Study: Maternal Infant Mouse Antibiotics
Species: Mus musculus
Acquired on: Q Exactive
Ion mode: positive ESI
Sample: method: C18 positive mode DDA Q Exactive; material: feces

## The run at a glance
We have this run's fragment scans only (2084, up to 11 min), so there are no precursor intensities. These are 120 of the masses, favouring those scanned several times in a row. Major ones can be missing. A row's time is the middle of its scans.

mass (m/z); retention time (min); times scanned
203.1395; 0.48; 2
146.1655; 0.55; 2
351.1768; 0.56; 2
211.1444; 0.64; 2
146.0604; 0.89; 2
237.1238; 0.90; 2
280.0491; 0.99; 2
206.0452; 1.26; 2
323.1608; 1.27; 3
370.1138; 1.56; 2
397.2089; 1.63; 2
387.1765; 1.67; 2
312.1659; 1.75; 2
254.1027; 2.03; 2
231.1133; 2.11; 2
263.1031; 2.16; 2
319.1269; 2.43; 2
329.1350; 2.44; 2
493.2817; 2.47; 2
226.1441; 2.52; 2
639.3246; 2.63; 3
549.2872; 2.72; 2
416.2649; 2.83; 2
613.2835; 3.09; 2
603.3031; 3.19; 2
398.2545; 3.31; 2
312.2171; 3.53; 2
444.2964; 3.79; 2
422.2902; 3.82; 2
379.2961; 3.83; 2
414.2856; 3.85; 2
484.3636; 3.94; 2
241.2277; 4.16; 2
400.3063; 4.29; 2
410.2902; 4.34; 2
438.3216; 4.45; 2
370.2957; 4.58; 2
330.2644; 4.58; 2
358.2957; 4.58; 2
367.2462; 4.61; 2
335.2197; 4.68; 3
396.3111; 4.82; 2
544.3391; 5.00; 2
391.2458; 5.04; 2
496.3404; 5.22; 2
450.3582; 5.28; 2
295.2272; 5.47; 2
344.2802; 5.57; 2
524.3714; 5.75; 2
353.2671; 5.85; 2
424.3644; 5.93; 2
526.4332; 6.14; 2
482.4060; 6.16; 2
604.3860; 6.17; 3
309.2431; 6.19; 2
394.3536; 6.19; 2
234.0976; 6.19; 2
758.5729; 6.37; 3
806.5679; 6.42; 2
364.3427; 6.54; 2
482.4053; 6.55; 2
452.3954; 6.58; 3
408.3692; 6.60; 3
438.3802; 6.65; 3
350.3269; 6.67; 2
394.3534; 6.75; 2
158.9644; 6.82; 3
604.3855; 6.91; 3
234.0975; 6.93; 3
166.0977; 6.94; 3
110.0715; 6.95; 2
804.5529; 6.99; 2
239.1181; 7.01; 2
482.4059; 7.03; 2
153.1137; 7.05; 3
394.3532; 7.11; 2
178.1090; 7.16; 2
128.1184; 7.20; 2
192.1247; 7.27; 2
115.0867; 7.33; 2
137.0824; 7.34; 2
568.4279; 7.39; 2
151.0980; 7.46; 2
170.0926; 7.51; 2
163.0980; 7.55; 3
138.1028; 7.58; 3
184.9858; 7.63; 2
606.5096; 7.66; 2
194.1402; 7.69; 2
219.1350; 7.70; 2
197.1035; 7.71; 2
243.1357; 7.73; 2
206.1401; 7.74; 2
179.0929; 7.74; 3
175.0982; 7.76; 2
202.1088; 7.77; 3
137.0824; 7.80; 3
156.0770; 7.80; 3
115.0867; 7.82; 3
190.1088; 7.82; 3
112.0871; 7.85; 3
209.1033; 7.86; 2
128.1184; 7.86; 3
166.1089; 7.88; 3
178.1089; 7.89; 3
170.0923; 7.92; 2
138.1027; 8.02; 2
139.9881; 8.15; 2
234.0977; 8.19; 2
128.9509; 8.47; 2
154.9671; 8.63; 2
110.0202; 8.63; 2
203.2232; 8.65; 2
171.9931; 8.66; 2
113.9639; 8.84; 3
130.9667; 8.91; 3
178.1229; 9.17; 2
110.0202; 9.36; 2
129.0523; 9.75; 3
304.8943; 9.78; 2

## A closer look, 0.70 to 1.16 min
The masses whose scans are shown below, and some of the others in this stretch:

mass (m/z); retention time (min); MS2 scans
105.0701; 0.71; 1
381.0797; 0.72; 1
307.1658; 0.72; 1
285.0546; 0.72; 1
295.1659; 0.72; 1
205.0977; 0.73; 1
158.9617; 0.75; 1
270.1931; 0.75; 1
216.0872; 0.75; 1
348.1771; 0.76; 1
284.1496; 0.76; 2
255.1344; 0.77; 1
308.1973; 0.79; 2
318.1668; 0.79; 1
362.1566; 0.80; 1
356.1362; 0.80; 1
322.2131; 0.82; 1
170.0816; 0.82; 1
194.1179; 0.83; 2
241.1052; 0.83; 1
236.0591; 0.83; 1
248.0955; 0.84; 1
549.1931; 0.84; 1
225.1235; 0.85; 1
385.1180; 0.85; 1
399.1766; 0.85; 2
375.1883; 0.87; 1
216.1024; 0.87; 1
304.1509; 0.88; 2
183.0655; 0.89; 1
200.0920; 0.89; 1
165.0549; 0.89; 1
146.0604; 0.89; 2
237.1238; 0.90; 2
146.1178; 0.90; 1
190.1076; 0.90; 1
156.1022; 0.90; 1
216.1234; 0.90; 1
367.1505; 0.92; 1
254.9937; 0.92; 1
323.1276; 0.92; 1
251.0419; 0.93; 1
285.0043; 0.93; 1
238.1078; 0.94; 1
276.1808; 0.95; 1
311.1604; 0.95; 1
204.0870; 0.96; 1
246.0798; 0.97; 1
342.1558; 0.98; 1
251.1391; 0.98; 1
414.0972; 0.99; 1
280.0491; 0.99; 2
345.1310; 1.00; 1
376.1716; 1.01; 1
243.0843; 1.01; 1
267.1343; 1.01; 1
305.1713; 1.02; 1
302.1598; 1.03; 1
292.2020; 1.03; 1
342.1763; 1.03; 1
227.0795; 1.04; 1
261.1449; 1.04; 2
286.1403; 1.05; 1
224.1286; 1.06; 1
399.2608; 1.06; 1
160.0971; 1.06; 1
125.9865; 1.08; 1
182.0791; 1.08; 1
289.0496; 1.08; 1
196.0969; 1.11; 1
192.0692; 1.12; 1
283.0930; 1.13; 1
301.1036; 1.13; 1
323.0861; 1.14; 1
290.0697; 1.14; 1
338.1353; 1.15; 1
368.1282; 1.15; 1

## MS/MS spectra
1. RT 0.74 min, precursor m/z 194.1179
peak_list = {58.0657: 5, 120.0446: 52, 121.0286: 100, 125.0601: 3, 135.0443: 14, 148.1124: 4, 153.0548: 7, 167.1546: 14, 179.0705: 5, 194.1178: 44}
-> Ion C11H16NO2+, likely [M+H]+ of C11H15NO2; structure open. Confidence 0.92. Class: Benzene and substituted derivatives.
Peak formulas, by exact mass: 194.1178: precursor | 135.0443: C8H7O2+ | 121.0286: C7H5O2+ | 120.0446: C7H6NO+ | 58.0657: C3H8N+
Structure candidates for C11H15NO2 [M+H]+, most likely first: Butyl anthranilate, CCCCOC(=O)c1ccccc1N, p=25% | Isobutyl anthranilate, CC(C)COC(=O)c1ccccc1N, p=5% | other, p=70%

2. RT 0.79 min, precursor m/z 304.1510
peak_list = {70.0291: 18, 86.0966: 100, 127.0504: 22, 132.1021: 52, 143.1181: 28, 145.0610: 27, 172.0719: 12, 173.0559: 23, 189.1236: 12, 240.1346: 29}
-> Ion C12H22N3O6+, likely [M+H]+ of C12H21N3O6; structure open. Confidence 0.97. Class: Polypeptides.
Peak formulas, by exact mass: 240.1346: C11H18N3O3+ | 189.1236: C8H17N2O3+ | 173.0559: C6H9N2O4+ | 172.0719: C6H10N3O3+ | 145.0610: C5H9N2O3+ | 143.1181: C7H15N2O+ | 132.1021: C6H14NO2+ | 127.0504: C5H7N2O2+ | 86.0966: C5H12N+ | 70.0291: C3H4NO+
Structure candidates for C12H21N3O6 [M+H]+, most likely first: Asp-Gly-Leu, CC(C)CC(NC(=O)CNC(=O)C(N)CC(=O)O)C(=O)O, p=16% | Asp-Gly-Ile, CCC(C)C(NC(=O)CNC(=O)C(N)CC(=O)O)C(=O)O, p=9% | other, p=75%

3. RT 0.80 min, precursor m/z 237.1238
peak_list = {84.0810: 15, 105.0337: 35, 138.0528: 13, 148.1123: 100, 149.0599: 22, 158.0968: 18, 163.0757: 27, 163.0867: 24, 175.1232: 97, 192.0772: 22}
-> Ion C12H17N2O3+, likely [M+H]+ of C12H16N2O3; structure open. Confidence 0.82.
Peak formulas, by exact mass: 175.1232: C11H15N2+ | 163.0867: C9H11N2O+ | 163.0757: C10H11O2+ | 158.0968: C11H12N+ | 149.0599: C9H9O2+ | 148.1123: C10H14N+ | 105.0337: C7H5O+ | 84.0810: C5H10N+

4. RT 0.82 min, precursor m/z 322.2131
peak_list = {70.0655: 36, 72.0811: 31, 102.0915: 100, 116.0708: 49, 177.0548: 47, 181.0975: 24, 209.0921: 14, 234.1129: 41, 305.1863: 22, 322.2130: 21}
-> Ion C17H28N3O3+, likely [M+H]+ of C17H27N3O3; structure open. Confidence 0.93.
Peak formulas, by exact mass: 322.2130: precursor | 305.1863: C17H25N2O3+ | 234.1129: C13H16NO3+ | 209.0921: C10H13N2O3+ | 181.0975: C9H13N2O2+ | 177.0548: C10H9O3+ | 116.0708: C5H10NO2+ | 102.0915: C5H12NO+ | 72.0811: C4H10N+ | 70.0655: C4H8N+
Structure candidates for C17H27N3O3 [M+H]+, most likely first: COc1cc(C=CC(=O)NCCCCNCCCN)ccc1O, p=26% | COc1cc(C=CC(=O)NCCCNCCCCN)ccc1O (in silico), p=5% | other, p=69%

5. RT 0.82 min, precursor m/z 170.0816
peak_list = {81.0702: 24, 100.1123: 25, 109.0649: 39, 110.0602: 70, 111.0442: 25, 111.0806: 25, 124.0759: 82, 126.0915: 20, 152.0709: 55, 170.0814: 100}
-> Composition C8H12NO3+; not identified further. Confidence 0.99.
Peak formulas, by exact mass: 170.0814: precursor | 152.0709: C8H10NO2+ | 126.0915: C7H12NO+ | 124.0759: C7H10NO+ | 111.0806: C7H11O+ | 111.0442: C6H7O2+ | 110.0602: C6H8NO+ | 109.0649: C7H9O+ | 81.0702: C6H9+

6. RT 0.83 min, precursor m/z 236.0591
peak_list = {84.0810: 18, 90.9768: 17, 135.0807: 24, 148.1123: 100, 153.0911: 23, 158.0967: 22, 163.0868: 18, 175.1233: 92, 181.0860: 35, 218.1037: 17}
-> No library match. No confident formula. Small ions: 84.0810 C5H10N+. Possible markers: 84.0810 (lysine or pipecolate immonium).

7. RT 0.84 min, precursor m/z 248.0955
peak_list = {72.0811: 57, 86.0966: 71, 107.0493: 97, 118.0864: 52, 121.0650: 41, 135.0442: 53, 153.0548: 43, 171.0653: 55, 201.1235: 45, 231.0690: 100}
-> Ion formula probably C10H18NO4S+. Confidence 0.78.
Peak formulas, by exact mass: 231.0690: C10H15O4S+ | 171.0653: C8H11O4+ | 153.0548: C8H9O3+ | 135.0442: C8H7O2+ | 121.0650: C8H9O+ | 118.0864: C5H12NO2+ | 107.0493: C7H7O+ | 86.0966: C5H12N+ | 72.0811: C4H10N+

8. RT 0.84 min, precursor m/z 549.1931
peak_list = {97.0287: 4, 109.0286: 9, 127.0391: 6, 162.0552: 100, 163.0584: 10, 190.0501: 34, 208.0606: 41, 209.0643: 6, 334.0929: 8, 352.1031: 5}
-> Ion C22H33N2O14+, likely [M+NH4]+ of C22H29NO14; structure open. Confidence 0.97.
Peak formulas, by exact mass: 352.1031: C16H18NO8+ | 208.0606: C10H10NO4+ | 190.0501: C10H8NO3+ | 162.0552: C9H8NO2+ | 127.0391: C6H7O3+ | 109.0286: C6H5O2+

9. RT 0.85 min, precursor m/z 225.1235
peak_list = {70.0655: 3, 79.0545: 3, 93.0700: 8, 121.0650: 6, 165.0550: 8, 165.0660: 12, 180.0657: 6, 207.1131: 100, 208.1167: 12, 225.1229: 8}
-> Composition C11H17N2O3+; not identified further. Confidence 1.00.
Peak formulas, by exact mass: 225.1229: precursor | 207.1131: C11H15N2O2+ | 180.0657: C9H10NO3+ | 165.0660: C8H9N2O2+ | 165.0550: C9H9O3+ | 121.0650: C8H9O+ | 93.0700: C7H9+

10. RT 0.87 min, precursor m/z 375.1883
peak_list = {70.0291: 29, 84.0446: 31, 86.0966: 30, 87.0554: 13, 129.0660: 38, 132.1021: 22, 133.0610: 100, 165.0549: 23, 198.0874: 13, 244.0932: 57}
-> Ion C15H27N4O7+, likely [M+H]+ of C15H26N4O7; structure open. Confidence 0.98.
Peak formulas, by exact mass: 244.0932: C9H14N3O5+ | 198.0874: C8H12N3O3+ | 165.0549: C9H9O3+ | 133.0610: C4H9N2O3+ | 132.1021: C6H14NO2+ | 129.0660: C5H9N2O2+ | 87.0554: C3H7N2O+ | 86.0966: C5H12N+ | 84.0446: C4H6NO+ | 70.0291: C3H4NO+

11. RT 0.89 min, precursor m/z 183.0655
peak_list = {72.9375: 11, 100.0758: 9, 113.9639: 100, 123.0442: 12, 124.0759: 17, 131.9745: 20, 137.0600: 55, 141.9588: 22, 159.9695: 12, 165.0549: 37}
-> Ion C9H11O4+, likely [M+H]+ of C9H10O4; structure open. Some main peaks are unassigned, so the spectrum may be mixed.

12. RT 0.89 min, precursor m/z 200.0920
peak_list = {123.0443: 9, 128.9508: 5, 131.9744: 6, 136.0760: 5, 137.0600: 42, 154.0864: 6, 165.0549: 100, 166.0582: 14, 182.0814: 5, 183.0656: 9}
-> Comes out with scan 11, and the two masses fit one molecule, C9H10O4, as [M+H]+ there and [M+NH4]+ here. The ion is then C9H14NO4+.
Peak formulas, by exact mass: 183.0656: C9H11O4+ | 182.0814: C9H12NO3+ | 165.0549: C9H9O3+ | 154.0864: C8H12NO2+ | 137.0600: C8H9O2+ | 136.0760: C8H10NO+ | 123.0443: C7H7O2+

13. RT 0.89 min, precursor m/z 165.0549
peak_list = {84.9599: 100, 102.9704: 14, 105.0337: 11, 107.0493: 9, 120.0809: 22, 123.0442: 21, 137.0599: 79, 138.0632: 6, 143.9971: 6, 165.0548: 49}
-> Comes out with scan 11, and the two masses fit one molecule, C9H10O4, as [M+H]+ there and [M+H-H2O]+ here. Without that clue: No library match. No confident formula. Losses from the precursor: CO to 137.0599, C2H2O to 123.0442, C2H4O2 to 105.0337. Small ions: 137.0599 C8H9O2+, 123.0442 C7H7O2+, 107.0493 C7H7O+.

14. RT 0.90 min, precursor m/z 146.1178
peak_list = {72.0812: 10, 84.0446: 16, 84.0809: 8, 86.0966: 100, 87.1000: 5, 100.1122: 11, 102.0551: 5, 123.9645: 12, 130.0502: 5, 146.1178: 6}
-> Composition C7H16NO2+; not identified further. Confidence 1.00. Class: Carboxylic acids and derivatives.
Peak formulas, by exact mass: 146.1178: precursor | 102.0551: C4H8NO2+ | 100.1122: C6H14N+ | 86.0966: C5H12N+ | 84.0809: C5H10N+ | 84.0446: C4H6NO+ | 72.0812: C4H10N+

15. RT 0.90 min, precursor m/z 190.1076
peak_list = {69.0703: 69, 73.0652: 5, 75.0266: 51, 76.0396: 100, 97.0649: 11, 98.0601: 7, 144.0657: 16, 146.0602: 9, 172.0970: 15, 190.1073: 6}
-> Composition C8H16NO4+; not identified further. Confidence 1.00. Class: Carboxylic acids and derivatives.
Peak formulas, by exact mass: 190.1073: precursor | 172.0970: C8H14NO3+ | 144.0657: C6H10NO3+ | 98.0601: C5H8NO+ | 97.0649: C6H9O+ | 76.0396: C2H6NO2+ | 73.0652: C4H9O+ | 69.0703: C5H9+

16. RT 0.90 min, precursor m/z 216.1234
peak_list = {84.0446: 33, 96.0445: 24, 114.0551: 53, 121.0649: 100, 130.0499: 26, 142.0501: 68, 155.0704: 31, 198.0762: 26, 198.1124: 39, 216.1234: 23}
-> Ion C10H18NO4+, likely [M+H]+ of C10H17NO4; structure open. Confidence 0.94.
Peak formulas, by exact mass: 216.1234: precursor | 198.1124: C10H16NO3+ | 155.0704: C8H11O3+ | 142.0501: C6H8NO3+ | 130.0499: C5H8NO3+ | 121.0649: C8H9O+ | 114.0551: C5H8NO2+ | 96.0445: C5H6NO+ | 84.0446: C4H6NO+
Structure candidates for C10H17NO4 [M+H]+, most likely first: CC(C)(O)CCN1C(=O)CCC1C(=O)O, p=42% | other, p=58%

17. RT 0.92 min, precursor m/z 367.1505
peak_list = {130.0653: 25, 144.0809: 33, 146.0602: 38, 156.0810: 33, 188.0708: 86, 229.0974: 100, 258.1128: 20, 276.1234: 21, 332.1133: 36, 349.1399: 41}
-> [M+H]+ of C17H22N2O7. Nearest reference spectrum 1-beta-D-Glucopyranosyl-L-tryptophan, NC(Cc1cn(C2OC(CO)C(O)C(O)C2O)c2ccccc12)C(=O)O; the fit is partial, so an isomer is as likely. Class: Nucleosides, nucleotides, and analogues > Nucleoside and nucleotide analogues.
Peak formulas, by exact mass: 332.1133: C17H18NO6+ | 276.1234: C15H18NO4+ | 258.1128: C15H16NO3+ | 229.0974: C13H13N2O2+ | 188.0708: C11H10NO2+ | 156.0810: C11H10N+ | 146.0602: C9H8NO+ | 144.0809: C10H10N+ | 130.0653: C9H8N+

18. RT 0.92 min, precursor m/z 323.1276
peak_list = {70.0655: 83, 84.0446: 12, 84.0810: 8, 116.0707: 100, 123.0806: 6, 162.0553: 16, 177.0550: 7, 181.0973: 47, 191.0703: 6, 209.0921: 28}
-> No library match. Formula candidates: C12H23N2O6S+, score 0.61. Top candidate: [M+H]+ of C12H22N2O6S. If C12H23N2O6S+: peaks explained: 209.0921 C10H13N2O3+, 191.0703 C11H11O3+, 181.0973 C9H13N2O2+, 177.0550 C10H9O3+, 162.0553 C9H8NO2+, 123.0806 C8H11O+, 116.0707 C5H10NO2+, 84.0810 C5H10N+, 84.0446 C4H6NO+, 70.0655 C4H8N+.

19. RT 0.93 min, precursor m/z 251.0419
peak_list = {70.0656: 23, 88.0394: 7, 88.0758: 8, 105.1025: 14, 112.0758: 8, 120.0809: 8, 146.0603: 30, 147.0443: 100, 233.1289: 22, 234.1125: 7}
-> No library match. No confident formula. Small ions: 112.0758 C6H10NO+, 88.0758 C4H10NO+, 88.0394 C3H6NO2+, 70.0656 C4H8N+. Possible markers: 70.0656 (proline immonium).

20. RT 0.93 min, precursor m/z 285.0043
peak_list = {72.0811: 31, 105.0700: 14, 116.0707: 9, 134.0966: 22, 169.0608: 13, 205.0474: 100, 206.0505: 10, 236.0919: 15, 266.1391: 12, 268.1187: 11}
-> Ion formula probably C9H10NaO7S+. This ion alone may not settle the call.

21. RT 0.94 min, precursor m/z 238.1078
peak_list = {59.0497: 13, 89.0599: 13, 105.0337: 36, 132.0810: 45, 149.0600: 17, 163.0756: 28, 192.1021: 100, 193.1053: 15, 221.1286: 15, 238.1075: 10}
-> Ion C12H16NO4+, likely [M+H]+ of C12H15NO4; structure open. Confidence 0.97. Class: Carboxylic acids and derivatives.
Peak formulas, by exact mass: 238.1075: precursor | 192.1021: C11H14NO2+ | 163.0756: C10H11O2+ | 149.0600: C9H9O2+ | 132.0810: C9H10N+ | 105.0337: C7H5O+ | 89.0599: C4H9O2+ | 59.0497: C3H7O+

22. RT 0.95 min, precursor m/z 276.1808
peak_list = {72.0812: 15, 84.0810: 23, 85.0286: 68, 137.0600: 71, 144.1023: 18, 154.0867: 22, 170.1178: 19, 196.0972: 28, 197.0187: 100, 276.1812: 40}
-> CAR 6:0;O, C13H25NO5, [M+H]+; acylcarnitine by its class-specific fragments. The places of the oxygens and of any double bond are not determined.
Peak formulas, by exact mass: 276.1812: precursor | 196.0972: C10H14NO3+ | 170.1178: C9H16NO2+ | 144.1023: C7H14NO2+ | 137.0600: C8H9O2+ | 85.0286: C4H5O2+ | 84.0810: C5H10N+ | 72.0812: C4H10N+

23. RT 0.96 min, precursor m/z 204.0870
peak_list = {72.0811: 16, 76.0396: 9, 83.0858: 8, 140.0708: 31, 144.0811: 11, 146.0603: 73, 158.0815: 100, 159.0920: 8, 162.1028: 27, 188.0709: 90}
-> [M+H]+ of C8H13NO5; best candidate, uncertain: 2-[(2-carboxyacetyl)amino]-3-methylbutanoic acid, CC(C)C(NC(=O)CC(=O)O)C(=O)O. Some main peaks are unassigned, so the spectrum may be mixed.

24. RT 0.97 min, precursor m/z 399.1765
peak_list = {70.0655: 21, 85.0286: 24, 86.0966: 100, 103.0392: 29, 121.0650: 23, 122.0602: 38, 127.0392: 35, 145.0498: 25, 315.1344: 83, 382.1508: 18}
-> Ion formula probably C18H27N2O8+. Confidence 0.55.
Peak formulas, by exact mass: 382.1508: C18H24NO8+ | 315.1344: C17H19N2O4+ | 145.0498: C6H9O4+ | 127.0392: C6H7O3+ | 122.0602: C7H8NO+ | 121.0650: C8H9O+ | 103.0392: C4H7O3+ | 86.0966: C5H12N+ | 85.0286: C4H5O2+ | 70.0655: C4H8N+

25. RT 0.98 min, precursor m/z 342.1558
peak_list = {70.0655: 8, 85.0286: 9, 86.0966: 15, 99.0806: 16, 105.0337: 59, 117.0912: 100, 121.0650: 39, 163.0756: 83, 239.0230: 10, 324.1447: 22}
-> Ion C16H24NO7+, likely [M+H]+ of C16H23NO7; structure open. A better scan would help confirm this. Confidence 0.90.
Peak formulas, by exact mass: 324.1447: C16H22NO6+ | 163.0756: C10H11O2+ | 121.0650: C8H9O+ | 117.0912: C6H13O2+ | 105.0337: C7H5O+ | 99.0806: C6H11O+ | 86.0966: C5H12N+ | 85.0286: C4H5O2+ | 70.0655: C4H8N+

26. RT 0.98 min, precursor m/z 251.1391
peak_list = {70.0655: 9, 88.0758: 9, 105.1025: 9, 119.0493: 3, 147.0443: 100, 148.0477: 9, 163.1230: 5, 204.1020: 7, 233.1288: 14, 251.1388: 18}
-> Ion C13H19N2O3+, likely [M+H]+ of C13H18N2O3; structure open. Confidence 0.98. Class: Cinnamic acids and derivatives.
Peak formulas, by exact mass: 251.1388: precursor | 233.1288: C13H17N2O2+ | 204.1020: C12H14NO2+ | 163.1230: C10H15N2+ | 147.0443: C9H7O2+ | 105.1025: C4H13N2O+ | 88.0758: C4H10NO+ | 70.0655: C4H8N+
Structure candidates for C13H18N2O3 [M+H]+, most likely first: 1-Coumaroyl-2-hydroxyputrescine, NCCC(O)CNC(=O)C=Cc1ccc(O)cc1, p=33% | other, p=67%

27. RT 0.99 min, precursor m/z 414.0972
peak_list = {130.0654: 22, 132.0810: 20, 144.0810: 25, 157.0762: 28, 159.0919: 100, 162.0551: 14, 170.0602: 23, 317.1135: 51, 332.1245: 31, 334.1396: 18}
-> Ion C16H20N3O8S+, likely [M+H]+ of C16H19N3O8S; structure open. Confidence 0.95. Class: Carboxylic acids and derivatives.
Peak formulas, by exact mass: 334.1396: C16H20N3O5+ | 332.1245: C16H18N3O5+ | 317.1135: C16H17N2O5+ | 162.0551: C9H8NO2+ | 159.0919: C10H11N2+ | 157.0762: C10H9N2+ | 144.0810: C10H10N+ | 132.0810: C9H10N+ | 130.0654: C9H8N+
Structure candidates for C16H19N3O8S [M+H]+, most likely first: O=C(O)CCC(NC(=O)C(Cc1c[nH]c2ccccc12)NS(=O)(=O)O)C(=O)O (in silico), p=7% | NC(Cc1c[nH]c2ccccc12)C(=O)NC(CCC(=O)OS(=O)(=O)O)C(=O)O (in silico), p=4% | NC(Cc1cn(S(=O)(=O)O)c2ccccc12)C(=O)NC(CCC(=O)O)C(=O)O (in silico), p=3% | other, p=86%

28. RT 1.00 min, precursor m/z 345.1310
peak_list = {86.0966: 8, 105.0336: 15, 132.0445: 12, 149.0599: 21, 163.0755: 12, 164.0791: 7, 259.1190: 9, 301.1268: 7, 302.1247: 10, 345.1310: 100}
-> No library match. No confident formula. Losses from the precursor: HNCO to 302.1247. Small ions: 86.0966 C5H12N+. Possible markers: 86.0966 (leucine or isoleucine immonium).

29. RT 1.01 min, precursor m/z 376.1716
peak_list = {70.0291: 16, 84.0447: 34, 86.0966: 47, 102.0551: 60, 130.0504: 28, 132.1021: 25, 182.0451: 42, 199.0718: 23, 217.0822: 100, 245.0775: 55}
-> Ion C15H26N3O8+, likely [M+H]+ of C15H25N3O8; structure open. Confidence 0.96.
Peak formulas, by exact mass: 245.0775: C9H13N2O6+ | 217.0822: C8H13N2O5+ | 199.0718: C8H11N2O4+ | 182.0451: C8H8NO4+ | 132.1021: C6H14NO2+ | 130.0504: C5H8NO3+ | 102.0551: C4H8NO2+ | 86.0966: C5H12N+ | 84.0447: C4H6NO+ | 70.0291: C3H4NO+
Structure candidates for C15H25N3O8 [M+H]+, most likely first: Asp-Glu-Ile, CCC(C)C(NC(=O)C(CCC(=O)O)NC(=O)C(N)CC(=O)O)C(=O)O, p=9% | Asp-Glu-Leu, CC(C)CC(NC(=O)C(CCC(=O)O)NC(=O)C(N)CC(=O)O)C(=O)O, p=8% | other, p=83%

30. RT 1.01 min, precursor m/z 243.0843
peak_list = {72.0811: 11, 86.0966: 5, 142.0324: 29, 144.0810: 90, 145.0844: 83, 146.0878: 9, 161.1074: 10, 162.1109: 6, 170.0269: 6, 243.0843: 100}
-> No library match. No confident formula. Small ions: 72.0811 C4H10N+.

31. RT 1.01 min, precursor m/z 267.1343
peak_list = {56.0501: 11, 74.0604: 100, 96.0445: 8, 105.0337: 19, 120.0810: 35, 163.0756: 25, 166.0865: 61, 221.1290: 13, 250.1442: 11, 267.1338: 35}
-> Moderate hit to H-Thr-Phe-OH, C(=O)(NC(Cc1ccccc1)C(=O)O)C(N)C(C)O; C13H18N2O4 as [M+H]+. The formula is firmer than the structure. Belongs to Organic acids and derivatives / Carboxylic acids and derivatives.
Peak formulas, by exact mass: 267.1338: precursor | 221.1290: C12H17N2O2+ | 166.0865: C9H12NO2+ | 120.0810: C8H10N+ | 74.0604: C3H8NO+ | 56.0501: C3H6N+

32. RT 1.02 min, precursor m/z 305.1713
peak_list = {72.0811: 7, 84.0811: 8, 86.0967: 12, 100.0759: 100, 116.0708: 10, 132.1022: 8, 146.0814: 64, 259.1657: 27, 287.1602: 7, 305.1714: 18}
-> Ion C13H25N2O6+, likely [M+H]+ of C13H24N2O6; structure open. Confidence 0.98. Class: Carboxylic acids and derivatives.
Peak formulas, by exact mass: 305.1714: precursor | 287.1602: C13H23N2O5+ | 259.1657: C12H23N2O4+ | 146.0814: C6H12NO3+ | 132.1022: C6H14NO2+ | 116.0708: C5H10NO2+ | 100.0759: C5H10NO+ | 86.0967: C5H12N+ | 84.0811: C5H10N+ | 72.0811: C4H10N+
Structure candidates for C13H24N2O6 [M+H]+, most likely first: CCC(C)C(NC(=O)C(NC(C)C(=O)O)C(C)O)C(=O)O (in silico), p=5% | CCC(C)C(NC(=O)C(C)NC(C(=O)O)C(C)O)C(=O)O (in silico), p=5% | other, p=90%

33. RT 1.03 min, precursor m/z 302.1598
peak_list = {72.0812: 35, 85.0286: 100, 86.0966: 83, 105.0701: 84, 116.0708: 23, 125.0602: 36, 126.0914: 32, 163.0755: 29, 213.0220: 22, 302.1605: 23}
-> Lipid: CAR 7:2;O2 (C14H23NO6, [M+H]+). The places of the oxygens and of any double bond are not determined.
Peak formulas, by exact mass: 302.1605: precursor | 163.0755: C10H11O2+ | 126.0914: C7H12NO+ | 125.0602: C7H9O2+ | 116.0708: C5H10NO2+ | 105.0701: C8H9+ | 86.0966: C5H12N+ | 85.0286: C4H5O2+ | 72.0812: C4H10N+

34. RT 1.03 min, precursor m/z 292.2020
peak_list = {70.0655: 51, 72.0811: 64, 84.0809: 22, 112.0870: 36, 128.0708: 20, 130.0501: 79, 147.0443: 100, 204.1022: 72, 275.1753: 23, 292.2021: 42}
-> Ion C16H26N3O2+, likely [M+H]+ of C16H25N3O2; structure open. Confidence 0.80.
Peak formulas, by exact mass: 292.2021: precursor | 275.1753: C16H23N2O2+ | 204.1022: C12H14NO2+ | 147.0443: C9H7O2+ | 128.0708: C6H10NO2+ | 112.0870: C5H10N3+ | 84.0809: C5H10N+ | 72.0811: C4H10N+ | 70.0655: C4H8N+
Structure candidates for C16H25N3O2 [M+H]+, most likely first: NCCCCNCCCNC(=O)C=Cc1ccc(O)cc1 (in silico), p=9% | p-Coumaroyl spermidine, NCCCNCCCCNC(=O)C=Cc1ccc(O)cc1, p=8% | CC(=O)c1cccc(C(=O)NCCCNCCCCN)c1 (in silico), p=4% | NCCCCNCCCNC(=O)C=Cc1cccc(O)c1 (in silico), p=4% | other, p=75%

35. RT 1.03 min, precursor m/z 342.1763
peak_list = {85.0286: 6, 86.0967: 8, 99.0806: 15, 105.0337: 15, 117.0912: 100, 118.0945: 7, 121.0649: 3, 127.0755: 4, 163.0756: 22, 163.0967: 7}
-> Ion C13H28NO9+, likely [M+NH4]+ of C13H24O9; structure open. Confidence 0.97.
Peak formulas, by exact mass: 163.0967: C7H15O4+ | 163.0756: C10H11O2+ | 117.0912: C6H13O2+ | 105.0337: C7H5O+ | 99.0806: C6H11O+ | 85.0286: C4H5O2+

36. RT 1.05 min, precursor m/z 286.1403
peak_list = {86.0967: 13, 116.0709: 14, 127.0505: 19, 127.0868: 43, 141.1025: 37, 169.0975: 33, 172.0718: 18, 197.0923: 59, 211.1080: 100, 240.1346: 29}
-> Ion formula probably C12H20N3O5+. Confidence 0.78.
Peak formulas, by exact mass: 240.1346: C11H18N3O3+ | 211.1080: C10H15N2O3+ | 197.0923: C9H13N2O3+ | 172.0718: C6H10N3O3+ | 169.0975: C8H13N2O2+ | 141.1025: C7H13N2O+ | 127.0868: C6H11N2O+ | 127.0505: C5H7N2O2+ | 116.0709: C5H10NO2+ | 86.0967: C5H12N+

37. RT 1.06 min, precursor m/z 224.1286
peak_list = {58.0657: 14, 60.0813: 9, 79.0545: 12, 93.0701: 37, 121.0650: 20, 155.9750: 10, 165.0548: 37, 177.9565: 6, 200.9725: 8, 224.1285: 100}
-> Composition C12H18NO3+; not identified further. Confidence 1.00.
Peak formulas, by exact mass: 224.1285: precursor | 165.0548: C9H9O3+ | 121.0650: C8H9O+ | 93.0701: C7H9+ | 79.0545: C6H7+ | 60.0813: C3H10N+ | 58.0657: C3H8N+

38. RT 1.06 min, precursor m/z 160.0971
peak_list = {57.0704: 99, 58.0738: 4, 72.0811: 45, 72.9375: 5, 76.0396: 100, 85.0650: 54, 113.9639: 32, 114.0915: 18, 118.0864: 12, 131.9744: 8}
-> Ion C7H14NO3+, likely [M+H]+ of C7H13NO3; structure open. Confidence 0.98. Class: Carboxylic acids and derivatives.
Peak formulas, by exact mass: 118.0864: C5H12NO2+ | 114.0915: C6H12NO+ | 85.0650: C5H9O+ | 76.0396: C2H6NO2+ | 72.0811: C4H10N+ | 57.0704: C4H9+
Structure candidates for C7H13NO3 [M+H]+, most likely first: Gly-C5:0, CCCCC(=O)NCC(=O)O, p=30% | Isovalerylglycine, CC(C)CC(=O)NCC(=O)O, p=15% | 2-methylbutyrylglycine, CCC(C)C(=O)NCC(=O)O, p=5% | other, p=50%

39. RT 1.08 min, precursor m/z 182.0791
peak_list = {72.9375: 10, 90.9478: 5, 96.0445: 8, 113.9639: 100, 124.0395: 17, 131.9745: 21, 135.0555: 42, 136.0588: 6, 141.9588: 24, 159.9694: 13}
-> Appears at about the same time as scan 38, and the two masses fit one molecule, C7H13NO3, as [M+H]+ there and [M+Na]+ here. That would make the ion C7H13NNaO3+.

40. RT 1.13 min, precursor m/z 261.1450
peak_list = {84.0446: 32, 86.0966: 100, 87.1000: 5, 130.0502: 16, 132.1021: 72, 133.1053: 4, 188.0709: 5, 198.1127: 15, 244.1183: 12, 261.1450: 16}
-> Putatively gamma-Glutamylleucine (C11H20N2O5, [M+H]+): CC(C)CC(N=C(O)CCC(N)C(=O)O)C(=O)O Stereochemistry is not determined. Belongs to Organic acids and derivatives / Carboxylic acids and derivatives.
Peak formulas, by exact mass: 261.1450: precursor | 244.1183: C11H18NO5+ | 198.1127: C10H16NO3+ | 132.1021: C6H14NO2+ | 130.0502: C5H8NO3+ | 86.0966: C5H12N+ | 84.0446: C4H6NO+

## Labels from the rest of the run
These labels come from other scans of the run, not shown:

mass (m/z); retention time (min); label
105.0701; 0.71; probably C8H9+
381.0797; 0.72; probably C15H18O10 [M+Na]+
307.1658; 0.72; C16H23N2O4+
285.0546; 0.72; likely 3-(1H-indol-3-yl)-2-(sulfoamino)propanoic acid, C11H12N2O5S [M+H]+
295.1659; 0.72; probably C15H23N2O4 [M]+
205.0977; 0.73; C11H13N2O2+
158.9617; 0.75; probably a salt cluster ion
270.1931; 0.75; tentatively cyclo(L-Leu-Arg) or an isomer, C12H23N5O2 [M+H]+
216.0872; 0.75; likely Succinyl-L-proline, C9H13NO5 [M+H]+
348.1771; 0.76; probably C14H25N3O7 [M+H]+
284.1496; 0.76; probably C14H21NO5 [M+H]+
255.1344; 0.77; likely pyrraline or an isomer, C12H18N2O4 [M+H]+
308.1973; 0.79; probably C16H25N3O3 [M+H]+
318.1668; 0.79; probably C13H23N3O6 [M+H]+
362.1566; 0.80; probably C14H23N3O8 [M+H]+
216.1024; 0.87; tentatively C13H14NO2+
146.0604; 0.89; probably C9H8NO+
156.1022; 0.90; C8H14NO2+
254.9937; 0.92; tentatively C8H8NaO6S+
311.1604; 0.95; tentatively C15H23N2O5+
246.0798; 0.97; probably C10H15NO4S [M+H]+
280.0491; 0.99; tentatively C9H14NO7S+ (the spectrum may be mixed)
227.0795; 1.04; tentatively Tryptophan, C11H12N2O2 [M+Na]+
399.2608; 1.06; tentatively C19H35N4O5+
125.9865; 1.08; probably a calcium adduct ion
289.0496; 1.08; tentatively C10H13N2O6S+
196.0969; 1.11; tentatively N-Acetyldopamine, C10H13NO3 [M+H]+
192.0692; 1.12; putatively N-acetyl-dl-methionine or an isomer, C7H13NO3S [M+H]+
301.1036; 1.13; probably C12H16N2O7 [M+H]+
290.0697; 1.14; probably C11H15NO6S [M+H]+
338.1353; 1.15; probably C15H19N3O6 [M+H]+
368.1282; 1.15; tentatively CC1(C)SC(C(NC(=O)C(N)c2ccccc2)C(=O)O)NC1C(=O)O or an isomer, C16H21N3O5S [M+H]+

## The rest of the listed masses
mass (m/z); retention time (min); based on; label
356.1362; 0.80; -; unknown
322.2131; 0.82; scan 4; probably C17H27N3O3 [M+H]+
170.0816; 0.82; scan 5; C8H12NO3+
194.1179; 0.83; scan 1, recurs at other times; probably C11H15NO2 [M+H]+ (perhaps background, or a peak's tail)
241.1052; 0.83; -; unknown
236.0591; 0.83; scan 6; unknown
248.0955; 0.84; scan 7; tentatively C10H18NO4S+
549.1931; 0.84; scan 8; probably C22H29NO14 [M+NH4]+
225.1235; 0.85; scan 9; C11H17N2O3+
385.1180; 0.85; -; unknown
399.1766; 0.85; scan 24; tentatively C18H27N2O8+
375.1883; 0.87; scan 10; probably C15H26N4O7 [M+H]+
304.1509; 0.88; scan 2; probably C12H21N3O6 [M+H]+
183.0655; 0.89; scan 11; probably C9H10O4 [M+H]+ (the spectrum may be mixed)
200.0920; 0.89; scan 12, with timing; probably [M+NH4]+ of the molecule that gives 183.0655 (C9H10O4)
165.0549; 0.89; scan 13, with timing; probably [M+H-H2O]+ of the molecule that gives 183.0655 (C9H10O4)
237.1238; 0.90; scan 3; probably C12H16N2O3 [M+H]+
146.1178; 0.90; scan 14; C7H16NO2+
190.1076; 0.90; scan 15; C8H16NO4+
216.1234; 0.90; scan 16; probably C10H17NO4 [M+H]+
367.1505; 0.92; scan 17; tentatively 1-beta-D-Glucopyranosyl-L-tryptophan or an isomer, C17H22N2O7 [M+H]+
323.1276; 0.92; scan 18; unknown
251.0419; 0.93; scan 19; unknown
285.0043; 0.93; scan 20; tentatively C9H10NaO7S+
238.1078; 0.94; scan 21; probably C12H15NO4 [M+H]+
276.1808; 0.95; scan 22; CAR 6:0;O, C13H25NO5 [M+H]+
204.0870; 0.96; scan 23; tentatively 2-[(2-carboxyacetyl)amino]-3-methylbutanoic acid, C8H13NO5 [M+H]+ (the spectrum may be mixed)
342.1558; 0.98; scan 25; probably C16H23NO7 [M+H]+
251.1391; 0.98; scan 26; probably C13H18N2O3 [M+H]+
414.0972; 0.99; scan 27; probably C16H19N3O8S [M+H]+
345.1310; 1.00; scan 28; unknown
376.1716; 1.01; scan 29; probably C15H25N3O8 [M+H]+
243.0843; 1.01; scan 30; unknown
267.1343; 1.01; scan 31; tentatively H-Thr-Phe-OH or an isomer, C13H18N2O4 [M+H]+
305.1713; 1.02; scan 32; probably C13H24N2O6 [M+H]+
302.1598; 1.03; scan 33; CAR 7:2;O2, C14H23NO6 [M+H]+
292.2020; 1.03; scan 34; probably C16H25N3O2 [M+H]+
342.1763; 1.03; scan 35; probably C13H24O9 [M+NH4]+
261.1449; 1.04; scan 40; putatively gamma-Glutamylleucine or an isomer, C11H20N2O5 [M+H]+
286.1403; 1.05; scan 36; tentatively C12H20N3O5+
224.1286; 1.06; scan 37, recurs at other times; C12H18NO3+ (perhaps background, or a peak's tail)
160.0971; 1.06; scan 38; probably C7H13NO3 [M+H]+
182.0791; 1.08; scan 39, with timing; probably [M+Na]+ of the molecule that gives 160.0971 (C7H13NO3)
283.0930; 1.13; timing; probably [M+H-H2O]+ of the molecule that gives 301.1036 (C12H16N2O7)
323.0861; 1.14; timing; probably [M+Na]+ of the molecule that gives 301.1036 (C12H16N2O7)

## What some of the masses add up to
- At 0.89 min, 3 masses probably come from one molecule, C9H10O4: 183.0655 [M+H]+, 200.0920 [M+NH4]+ and 165.0549 [M+H-H2O]+.
- At 1.06 min, 2 masses probably come from one molecule, C7H13NO3: 160.0971 [M+H]+ and 182.0791 [M+Na]+.
- At 1.13 min, 3 masses probably come from one molecule, C12H16N2O7: 301.1036 [M+H]+, 323.0861 [M+Na]+ and 283.0930 [M+H-H2O]+.